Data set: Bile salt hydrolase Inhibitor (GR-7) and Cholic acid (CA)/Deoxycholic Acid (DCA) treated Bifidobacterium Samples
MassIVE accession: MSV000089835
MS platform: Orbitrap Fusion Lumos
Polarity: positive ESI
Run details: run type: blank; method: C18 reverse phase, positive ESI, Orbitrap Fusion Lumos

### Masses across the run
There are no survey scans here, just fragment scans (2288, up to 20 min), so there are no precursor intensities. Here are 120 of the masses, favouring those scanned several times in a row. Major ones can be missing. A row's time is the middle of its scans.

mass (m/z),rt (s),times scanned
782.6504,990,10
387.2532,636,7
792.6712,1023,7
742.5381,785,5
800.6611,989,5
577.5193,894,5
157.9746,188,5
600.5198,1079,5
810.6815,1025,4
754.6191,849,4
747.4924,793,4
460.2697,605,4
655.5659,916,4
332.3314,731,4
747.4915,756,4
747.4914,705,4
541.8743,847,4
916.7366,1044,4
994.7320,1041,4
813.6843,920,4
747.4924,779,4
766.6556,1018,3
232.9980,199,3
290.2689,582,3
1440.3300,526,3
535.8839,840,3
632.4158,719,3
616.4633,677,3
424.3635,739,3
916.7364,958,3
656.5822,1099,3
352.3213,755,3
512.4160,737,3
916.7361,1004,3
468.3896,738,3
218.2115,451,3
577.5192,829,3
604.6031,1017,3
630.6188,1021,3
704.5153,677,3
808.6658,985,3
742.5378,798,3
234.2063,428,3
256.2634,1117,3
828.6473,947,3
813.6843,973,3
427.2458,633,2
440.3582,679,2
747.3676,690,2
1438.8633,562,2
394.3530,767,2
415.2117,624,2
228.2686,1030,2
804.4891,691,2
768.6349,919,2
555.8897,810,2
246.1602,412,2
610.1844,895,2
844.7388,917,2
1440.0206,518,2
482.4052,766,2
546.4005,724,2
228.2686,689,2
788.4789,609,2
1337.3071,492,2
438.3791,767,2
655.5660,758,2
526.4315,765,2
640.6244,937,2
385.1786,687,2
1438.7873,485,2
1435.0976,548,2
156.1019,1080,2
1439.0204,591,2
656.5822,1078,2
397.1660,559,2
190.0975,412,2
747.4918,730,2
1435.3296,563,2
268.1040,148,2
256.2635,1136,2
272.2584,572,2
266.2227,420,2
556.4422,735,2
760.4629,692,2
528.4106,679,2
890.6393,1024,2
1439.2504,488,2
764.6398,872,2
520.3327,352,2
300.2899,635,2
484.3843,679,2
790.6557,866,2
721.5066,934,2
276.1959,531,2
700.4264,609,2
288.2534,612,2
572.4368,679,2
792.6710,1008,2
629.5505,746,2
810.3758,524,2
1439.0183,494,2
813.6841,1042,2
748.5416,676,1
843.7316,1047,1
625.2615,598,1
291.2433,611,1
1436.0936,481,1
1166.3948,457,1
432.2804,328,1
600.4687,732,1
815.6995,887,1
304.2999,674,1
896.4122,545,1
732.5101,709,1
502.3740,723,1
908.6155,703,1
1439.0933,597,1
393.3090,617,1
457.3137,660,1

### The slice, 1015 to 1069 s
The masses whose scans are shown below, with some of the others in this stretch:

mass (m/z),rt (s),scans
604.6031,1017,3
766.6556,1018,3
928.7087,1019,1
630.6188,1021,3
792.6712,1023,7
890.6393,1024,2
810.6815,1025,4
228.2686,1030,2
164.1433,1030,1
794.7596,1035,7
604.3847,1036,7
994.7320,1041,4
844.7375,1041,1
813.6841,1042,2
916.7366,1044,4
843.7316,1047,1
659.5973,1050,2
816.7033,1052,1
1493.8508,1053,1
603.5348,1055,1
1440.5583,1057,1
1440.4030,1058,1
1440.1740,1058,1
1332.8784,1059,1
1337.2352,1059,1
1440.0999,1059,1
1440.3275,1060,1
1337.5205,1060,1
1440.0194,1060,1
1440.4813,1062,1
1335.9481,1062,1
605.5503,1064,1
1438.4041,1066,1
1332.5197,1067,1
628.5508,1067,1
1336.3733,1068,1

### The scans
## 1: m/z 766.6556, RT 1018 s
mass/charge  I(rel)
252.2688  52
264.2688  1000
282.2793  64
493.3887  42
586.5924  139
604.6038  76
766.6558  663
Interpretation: C46H88NO7+; most likely C46H89NO8 as [M+H-H2O]+. No structure assigned. Confidence 0.96.
Assigned peaks: 766.6558 = precursor; 586.5924 = C40H76NO+; 493.3887 = C30H53O5+; 282.2793 = C18H36NO+; 264.2688 = C18H34N+; 252.2688 = C17H34N+

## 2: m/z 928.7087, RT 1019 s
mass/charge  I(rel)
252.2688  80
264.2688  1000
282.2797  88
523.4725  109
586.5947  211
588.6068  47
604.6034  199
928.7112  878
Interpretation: A weak lead: Hex2Cer 40:1;O2, C52H99NO13, [M+H-H2O]+. Confidence 0.67.
Assigned peaks: 928.7112 = precursor; 604.6034 = C40H78NO2+; 588.6068 = C40H78NO+; 523.4725 = C33H63O4+; 282.2797 = C18H36NO+; 264.2688 = C18H34N+; 252.2688 = C17H34N+

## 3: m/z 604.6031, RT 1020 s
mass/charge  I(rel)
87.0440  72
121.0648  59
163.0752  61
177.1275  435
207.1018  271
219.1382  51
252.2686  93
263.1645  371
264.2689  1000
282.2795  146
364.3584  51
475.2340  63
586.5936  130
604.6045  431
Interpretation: Composition C40H78NO2+; not identified further. Confidence 0.98. Likely class: Sphingolipids.
Assigned peaks: 604.6045 = precursor; 282.2795 = C18H36NO+; 264.2689 = C18H34N+; 252.2686 = C17H34N+; 177.1275 = C12H17O+; 121.0648 = C8H9O+; 87.0440 = C4H7O2+

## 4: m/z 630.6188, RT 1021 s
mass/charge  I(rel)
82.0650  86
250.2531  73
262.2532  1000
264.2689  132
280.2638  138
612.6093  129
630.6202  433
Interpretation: Composition C42H80NO2+; not identified further. Confidence 1.00.
Assigned peaks: 630.6202 = precursor; 280.2638 = C18H34NO+; 264.2689 = C18H34N+; 262.2532 = C18H32N+; 250.2531 = C17H32N+; 82.0650 = C5H8N+

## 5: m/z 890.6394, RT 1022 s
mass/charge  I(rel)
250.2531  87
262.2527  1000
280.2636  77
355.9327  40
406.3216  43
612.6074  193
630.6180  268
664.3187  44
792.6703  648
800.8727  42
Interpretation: C48H92NO11S+; most likely C48H91NO11S as [M+H]+. No structure assigned. Confidence 0.95. Likely class: Sphingolipids.
Assigned peaks: 792.6703 = C48H90NO7+ (loss of H2O4S); 630.6180 = C42H80NO2+; 612.6074 = C42H78NO+; 280.2636 = C18H34NO+; 262.2527 = C18H32N+; 250.2531 = C17H32N+

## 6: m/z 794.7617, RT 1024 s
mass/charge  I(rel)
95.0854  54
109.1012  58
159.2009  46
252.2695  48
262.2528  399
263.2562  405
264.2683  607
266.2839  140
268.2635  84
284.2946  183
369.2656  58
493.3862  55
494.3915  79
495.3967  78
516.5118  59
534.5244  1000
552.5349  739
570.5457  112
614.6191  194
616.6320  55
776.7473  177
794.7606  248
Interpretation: Tentatively CCCCCCCCCCCCCCCC(O)C(CO)NC(=O)CC(CCCCCCCCCCCCCC)OC(=O)CCCCCCCCCCCCCC or a related isomer (C50H99NO5, [M+H]+). Confidence 0.58. Likely class: Fatty Acyls.
Assigned peaks: 794.7606 = precursor; 776.7473 = C50H98NO4+ (loss of H2O); 570.5457 = C35H72NO4+; 552.5349 = C35H70NO3+; 534.5244 = C35H68NO2+; 284.2946 = C18H38NO+; 268.2635 = C17H34NO+; 266.2839 = C18H36N+; 264.2683 = C18H34N+; 262.2528 = C18H32N+; 109.1012 = C8H13+; 95.0854 = C7H11+

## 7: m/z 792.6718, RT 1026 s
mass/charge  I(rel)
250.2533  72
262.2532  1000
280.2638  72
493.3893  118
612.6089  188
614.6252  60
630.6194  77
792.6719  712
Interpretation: A weak lead: HexCer 42:2;O2, C48H91NO8, [M+H-H2O]+. Confidence 0.54.
Assigned peaks: 792.6719 = precursor; 493.3893 = C30H53O5+; 280.2638 = C18H34NO+; 262.2532 = C18H32N+; 250.2533 = C17H32N+

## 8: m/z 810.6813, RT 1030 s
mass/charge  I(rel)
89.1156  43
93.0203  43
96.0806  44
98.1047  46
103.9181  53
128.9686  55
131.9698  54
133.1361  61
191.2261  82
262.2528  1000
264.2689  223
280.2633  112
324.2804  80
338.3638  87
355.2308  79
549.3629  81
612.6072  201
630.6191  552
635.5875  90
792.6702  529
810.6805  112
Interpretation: Comes out with scan 7, and the two masses fit one molecule, C48H91NO8, as [M+H-H2O]+ there and [M+H]+ here. Likely the lipid HexCer 42:2;O2 (C48H91NO8, [M+H]+). Confidence 0.86.
Assigned peaks: 810.6805 = precursor; 792.6702 = C48H90NO7+ (loss of H2O); 630.6191 = C42H80NO2+; 612.6072 = C42H78NO+; 280.2633 = C18H34NO+; 264.2689 = C18H34N+; 262.2528 = C18H32N+; 96.0806 = C6H10N+

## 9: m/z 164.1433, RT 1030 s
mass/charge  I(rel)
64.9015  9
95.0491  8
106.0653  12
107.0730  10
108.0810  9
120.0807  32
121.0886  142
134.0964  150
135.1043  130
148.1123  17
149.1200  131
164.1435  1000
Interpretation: C11H18N+; most likely C11H17N as [M+H]+. No structure assigned. Confidence 0.97. Likely class: Pyridines and derivatives.
Assigned peaks: 164.1435 = precursor; 149.1200 = C10H15N+•; 148.1123 = C10H14N+ (loss of CH4); 135.1043 = C9H13N+•; 134.0964 = C9H12N+ (loss of C2H6); 121.0886 = C8H11N+•; 120.0807 = C8H10N+ (loss of C3H8); 108.0810 = C7H10N+ (loss of C4H8); 106.0653 = C7H8N+ (loss of C4H10)

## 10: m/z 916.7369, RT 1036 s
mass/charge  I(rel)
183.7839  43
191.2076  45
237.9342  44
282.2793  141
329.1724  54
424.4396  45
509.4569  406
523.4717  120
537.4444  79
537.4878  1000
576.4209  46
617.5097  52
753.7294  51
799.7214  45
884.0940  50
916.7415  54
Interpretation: Tentative composition C52H103NO9P+. Confidence 0.68.
Assigned peaks: 916.7415 = precursor; 537.4878 = C34H65O4+; 523.4717 = C33H63O4+; 509.4569 = C32H61O4+; 329.1724 = C13H30O7P+; 282.2793 = C18H36NO+

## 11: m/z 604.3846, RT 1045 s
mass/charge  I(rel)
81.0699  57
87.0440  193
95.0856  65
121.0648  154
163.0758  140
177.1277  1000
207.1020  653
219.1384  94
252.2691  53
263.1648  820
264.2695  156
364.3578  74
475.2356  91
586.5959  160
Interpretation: [M+NH4]+ of C34H50O8: Cc1cc(CCC(=O)OCCOCCOCCOC(=O)CCc2cc(C)c(O)c(C(C)(C)C)c2)cc(C(C)(C)C)c1O, or an isomer much like it. Confidence 0.91. Likely class: Benzene and substituted derivatives.
Assigned peaks: 364.3578 = C24H46NO+; 263.1648 = C16H23O3+; 252.2691 = C17H34N+; 219.1384 = C14H19O2+; 207.1020 = C12H15O3+; 177.1277 = C12H17O+; 163.0758 = C10H11O2+; 121.0648 = C8H9O+; 95.0856 = C7H11+; 87.0440 = C4H7O2+; 81.0699 = C6H9+
Ranked candidates for C34H50O8 [M+NH4]+: Cc1cc(CCC(=O)OCCOCCOCCOC(=O)CCc2cc(C)c(O)c(C(C)(C)C)c2)cc(C(C)(C)C)c1O: 0.41; not listed: 0.59

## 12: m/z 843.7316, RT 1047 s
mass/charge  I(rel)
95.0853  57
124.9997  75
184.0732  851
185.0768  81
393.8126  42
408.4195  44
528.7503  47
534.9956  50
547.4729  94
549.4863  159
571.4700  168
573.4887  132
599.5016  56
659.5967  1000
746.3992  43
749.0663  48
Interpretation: sphingomyelin; SM 44:1;O2; C49H99N2O6P; [M+H]+.
Assigned peaks: 408.4195 = C27H54NO+; 184.0732 = C5H15NO4P+; 124.9997 = C2H6O4P+; 95.0853 = C7H11+

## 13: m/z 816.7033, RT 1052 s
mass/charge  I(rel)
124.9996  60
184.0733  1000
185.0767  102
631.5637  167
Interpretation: [M+H]+ of SM 42:1;O2, C47H95N2O6P. What was isolated is the M+1 isotope of that ion. Confidence 0.91.

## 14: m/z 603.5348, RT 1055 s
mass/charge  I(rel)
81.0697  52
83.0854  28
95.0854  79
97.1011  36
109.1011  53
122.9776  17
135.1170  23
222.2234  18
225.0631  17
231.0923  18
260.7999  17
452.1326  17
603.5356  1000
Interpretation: Tentative composition C39H71O4+.
Assigned peaks: 603.5356 = precursor; 135.1170 = C10H15+; 109.1011 = C8H13+; 97.1011 = C7H13+; 95.0854 = C7H11+; 83.0854 = C6H11+; 81.0697 = C6H9+

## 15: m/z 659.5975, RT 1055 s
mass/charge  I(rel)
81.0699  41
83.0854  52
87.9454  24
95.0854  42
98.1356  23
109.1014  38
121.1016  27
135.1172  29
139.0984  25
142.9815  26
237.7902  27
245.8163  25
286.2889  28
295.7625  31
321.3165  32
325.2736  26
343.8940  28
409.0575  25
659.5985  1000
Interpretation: Composition C43H79O4+; not identified further.

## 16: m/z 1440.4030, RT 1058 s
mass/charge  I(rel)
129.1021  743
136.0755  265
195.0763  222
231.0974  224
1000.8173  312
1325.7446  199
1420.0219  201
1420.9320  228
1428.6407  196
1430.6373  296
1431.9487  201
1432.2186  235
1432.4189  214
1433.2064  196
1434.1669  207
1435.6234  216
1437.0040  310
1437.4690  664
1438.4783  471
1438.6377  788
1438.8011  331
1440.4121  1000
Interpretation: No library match. Formula: undetermined. By mass alone: 136.0755 C8H10NO+, 129.1021 C6H13N2O+.

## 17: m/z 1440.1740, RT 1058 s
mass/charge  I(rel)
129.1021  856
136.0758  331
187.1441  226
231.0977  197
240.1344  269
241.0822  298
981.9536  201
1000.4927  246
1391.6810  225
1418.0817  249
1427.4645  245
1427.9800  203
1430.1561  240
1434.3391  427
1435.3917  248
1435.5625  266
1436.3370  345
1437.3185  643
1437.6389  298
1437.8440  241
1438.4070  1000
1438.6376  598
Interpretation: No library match. Formula: undetermined. By mass alone: 136.0758 C8H10NO+, 129.1021 C6H13N2O+.

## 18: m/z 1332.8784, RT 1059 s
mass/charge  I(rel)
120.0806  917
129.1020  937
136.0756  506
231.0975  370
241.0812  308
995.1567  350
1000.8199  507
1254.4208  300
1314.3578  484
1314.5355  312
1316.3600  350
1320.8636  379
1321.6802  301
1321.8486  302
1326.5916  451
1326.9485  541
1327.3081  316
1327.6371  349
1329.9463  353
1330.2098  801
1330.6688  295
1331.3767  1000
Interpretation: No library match. Formula: undetermined. By mass alone: 136.0756 C8H10NO+, 129.1020 C6H13N2O+, 120.0806 C8H10N+.

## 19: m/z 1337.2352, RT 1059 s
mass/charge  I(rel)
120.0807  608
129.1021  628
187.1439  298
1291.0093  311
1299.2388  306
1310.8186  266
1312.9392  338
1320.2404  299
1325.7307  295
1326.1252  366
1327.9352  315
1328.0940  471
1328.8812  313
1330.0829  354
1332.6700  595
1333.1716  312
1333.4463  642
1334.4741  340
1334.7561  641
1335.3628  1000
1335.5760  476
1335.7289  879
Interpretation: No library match. Formula: undetermined. By mass alone: 129.1021 C6H13N2O+, 120.0807 C8H10N+.

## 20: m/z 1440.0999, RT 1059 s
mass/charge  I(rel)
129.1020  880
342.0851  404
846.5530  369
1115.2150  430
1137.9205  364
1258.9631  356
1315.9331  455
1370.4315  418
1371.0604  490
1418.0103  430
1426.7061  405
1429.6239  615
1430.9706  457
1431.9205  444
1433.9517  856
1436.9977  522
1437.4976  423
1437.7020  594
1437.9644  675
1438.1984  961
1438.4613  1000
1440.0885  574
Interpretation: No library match. Formula: undetermined. By mass alone: 129.1020 C6H13N2O+.

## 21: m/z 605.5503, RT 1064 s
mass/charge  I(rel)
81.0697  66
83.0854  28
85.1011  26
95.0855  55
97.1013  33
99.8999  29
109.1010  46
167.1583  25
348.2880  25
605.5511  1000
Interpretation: Composition C39H73O4+; not identified further. Confidence 0.99. Likely class: Glycerolipids.
Assigned peaks: 605.5511 = precursor; 109.1010 = C8H13+; 97.1013 = C7H13+; 95.0855 = C7H11+; 85.1011 = C6H13+; 83.0854 = C6H11+; 81.0697 = C6H9+

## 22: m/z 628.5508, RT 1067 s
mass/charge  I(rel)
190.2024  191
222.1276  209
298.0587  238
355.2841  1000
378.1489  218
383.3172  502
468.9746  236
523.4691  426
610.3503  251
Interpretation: Composition C37H74NO6+; not identified further. This scan alone may not settle the call.

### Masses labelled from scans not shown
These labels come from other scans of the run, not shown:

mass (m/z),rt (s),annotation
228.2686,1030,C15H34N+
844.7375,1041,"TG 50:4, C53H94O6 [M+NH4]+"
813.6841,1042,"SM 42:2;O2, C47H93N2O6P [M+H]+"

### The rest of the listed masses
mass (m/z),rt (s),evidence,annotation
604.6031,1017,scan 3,C40H78NO2+
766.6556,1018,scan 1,probably C46H89NO8 [M+H-H2O]+
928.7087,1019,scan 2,"tentatively Hex2Cer 40:1;O2, C52H99NO13 [M+H-H2O]+"
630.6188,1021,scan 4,C42H80NO2+
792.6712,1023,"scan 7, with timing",probably [M+H-H2O]+ of the molecule that gives 810.6815 (likely HexCer 42:2;O2)
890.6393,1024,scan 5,probably C48H91NO11S [M+H]+
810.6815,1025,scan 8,"likely HexCer 42:2;O2, C48H91NO8 [M+H]+"
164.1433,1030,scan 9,probably C11H17N [M+H]+
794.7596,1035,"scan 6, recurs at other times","tentatively CCCCCCCCCCCCCCCC(O)C(CO)NC(=O)CC(CCCCCCCCCCCCCC)OC(=O)CCCCCCCCCCCCCC or an isomer, C50H99NO5 [M+H]+ (perhaps background, or a peak's tail)"
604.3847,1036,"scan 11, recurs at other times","Cc1cc(CCC(=O)OCCOCCOCCOC(=O)CCc2cc(C)c(O)c(C(C)(C)C)c2)cc(C(C)(C)C)c1O or an isomer, C34H50O8 [M+NH4]+, usually a lab contaminant (perhaps background, or a peak's tail)"
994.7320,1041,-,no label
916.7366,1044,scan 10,tentatively C52H103NO9P+
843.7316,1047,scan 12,"SM 44:1;O2, C49H99N2O6P [M+H]+"
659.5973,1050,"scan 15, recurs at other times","probably C43H79O4+ (perhaps background, or a peak's tail)"
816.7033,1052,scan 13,perhaps an isotope peak of C47H96N2O6P+
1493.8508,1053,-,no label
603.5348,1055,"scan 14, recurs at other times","tentatively C39H71O4+ (perhaps background, or a peak's tail)"
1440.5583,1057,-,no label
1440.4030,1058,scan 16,no label
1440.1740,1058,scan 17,no label
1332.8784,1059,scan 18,no label
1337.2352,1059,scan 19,no label
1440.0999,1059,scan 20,no label
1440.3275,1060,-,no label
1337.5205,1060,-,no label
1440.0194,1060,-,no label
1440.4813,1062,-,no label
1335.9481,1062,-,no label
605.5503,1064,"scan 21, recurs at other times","C39H73O4+ (perhaps background, or a peak's tail)"
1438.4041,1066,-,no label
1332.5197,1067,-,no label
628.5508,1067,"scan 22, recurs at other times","probably C37H74NO6+ (perhaps background, or a peak's tail)"
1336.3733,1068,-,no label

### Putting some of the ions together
- At 1025 s, 2 masses probably come from one molecule, likely HexCer 42:2;O2 (C48H91NO8): 810.6815 [M+H]+ and 792.6712 [M+H-H2O]+.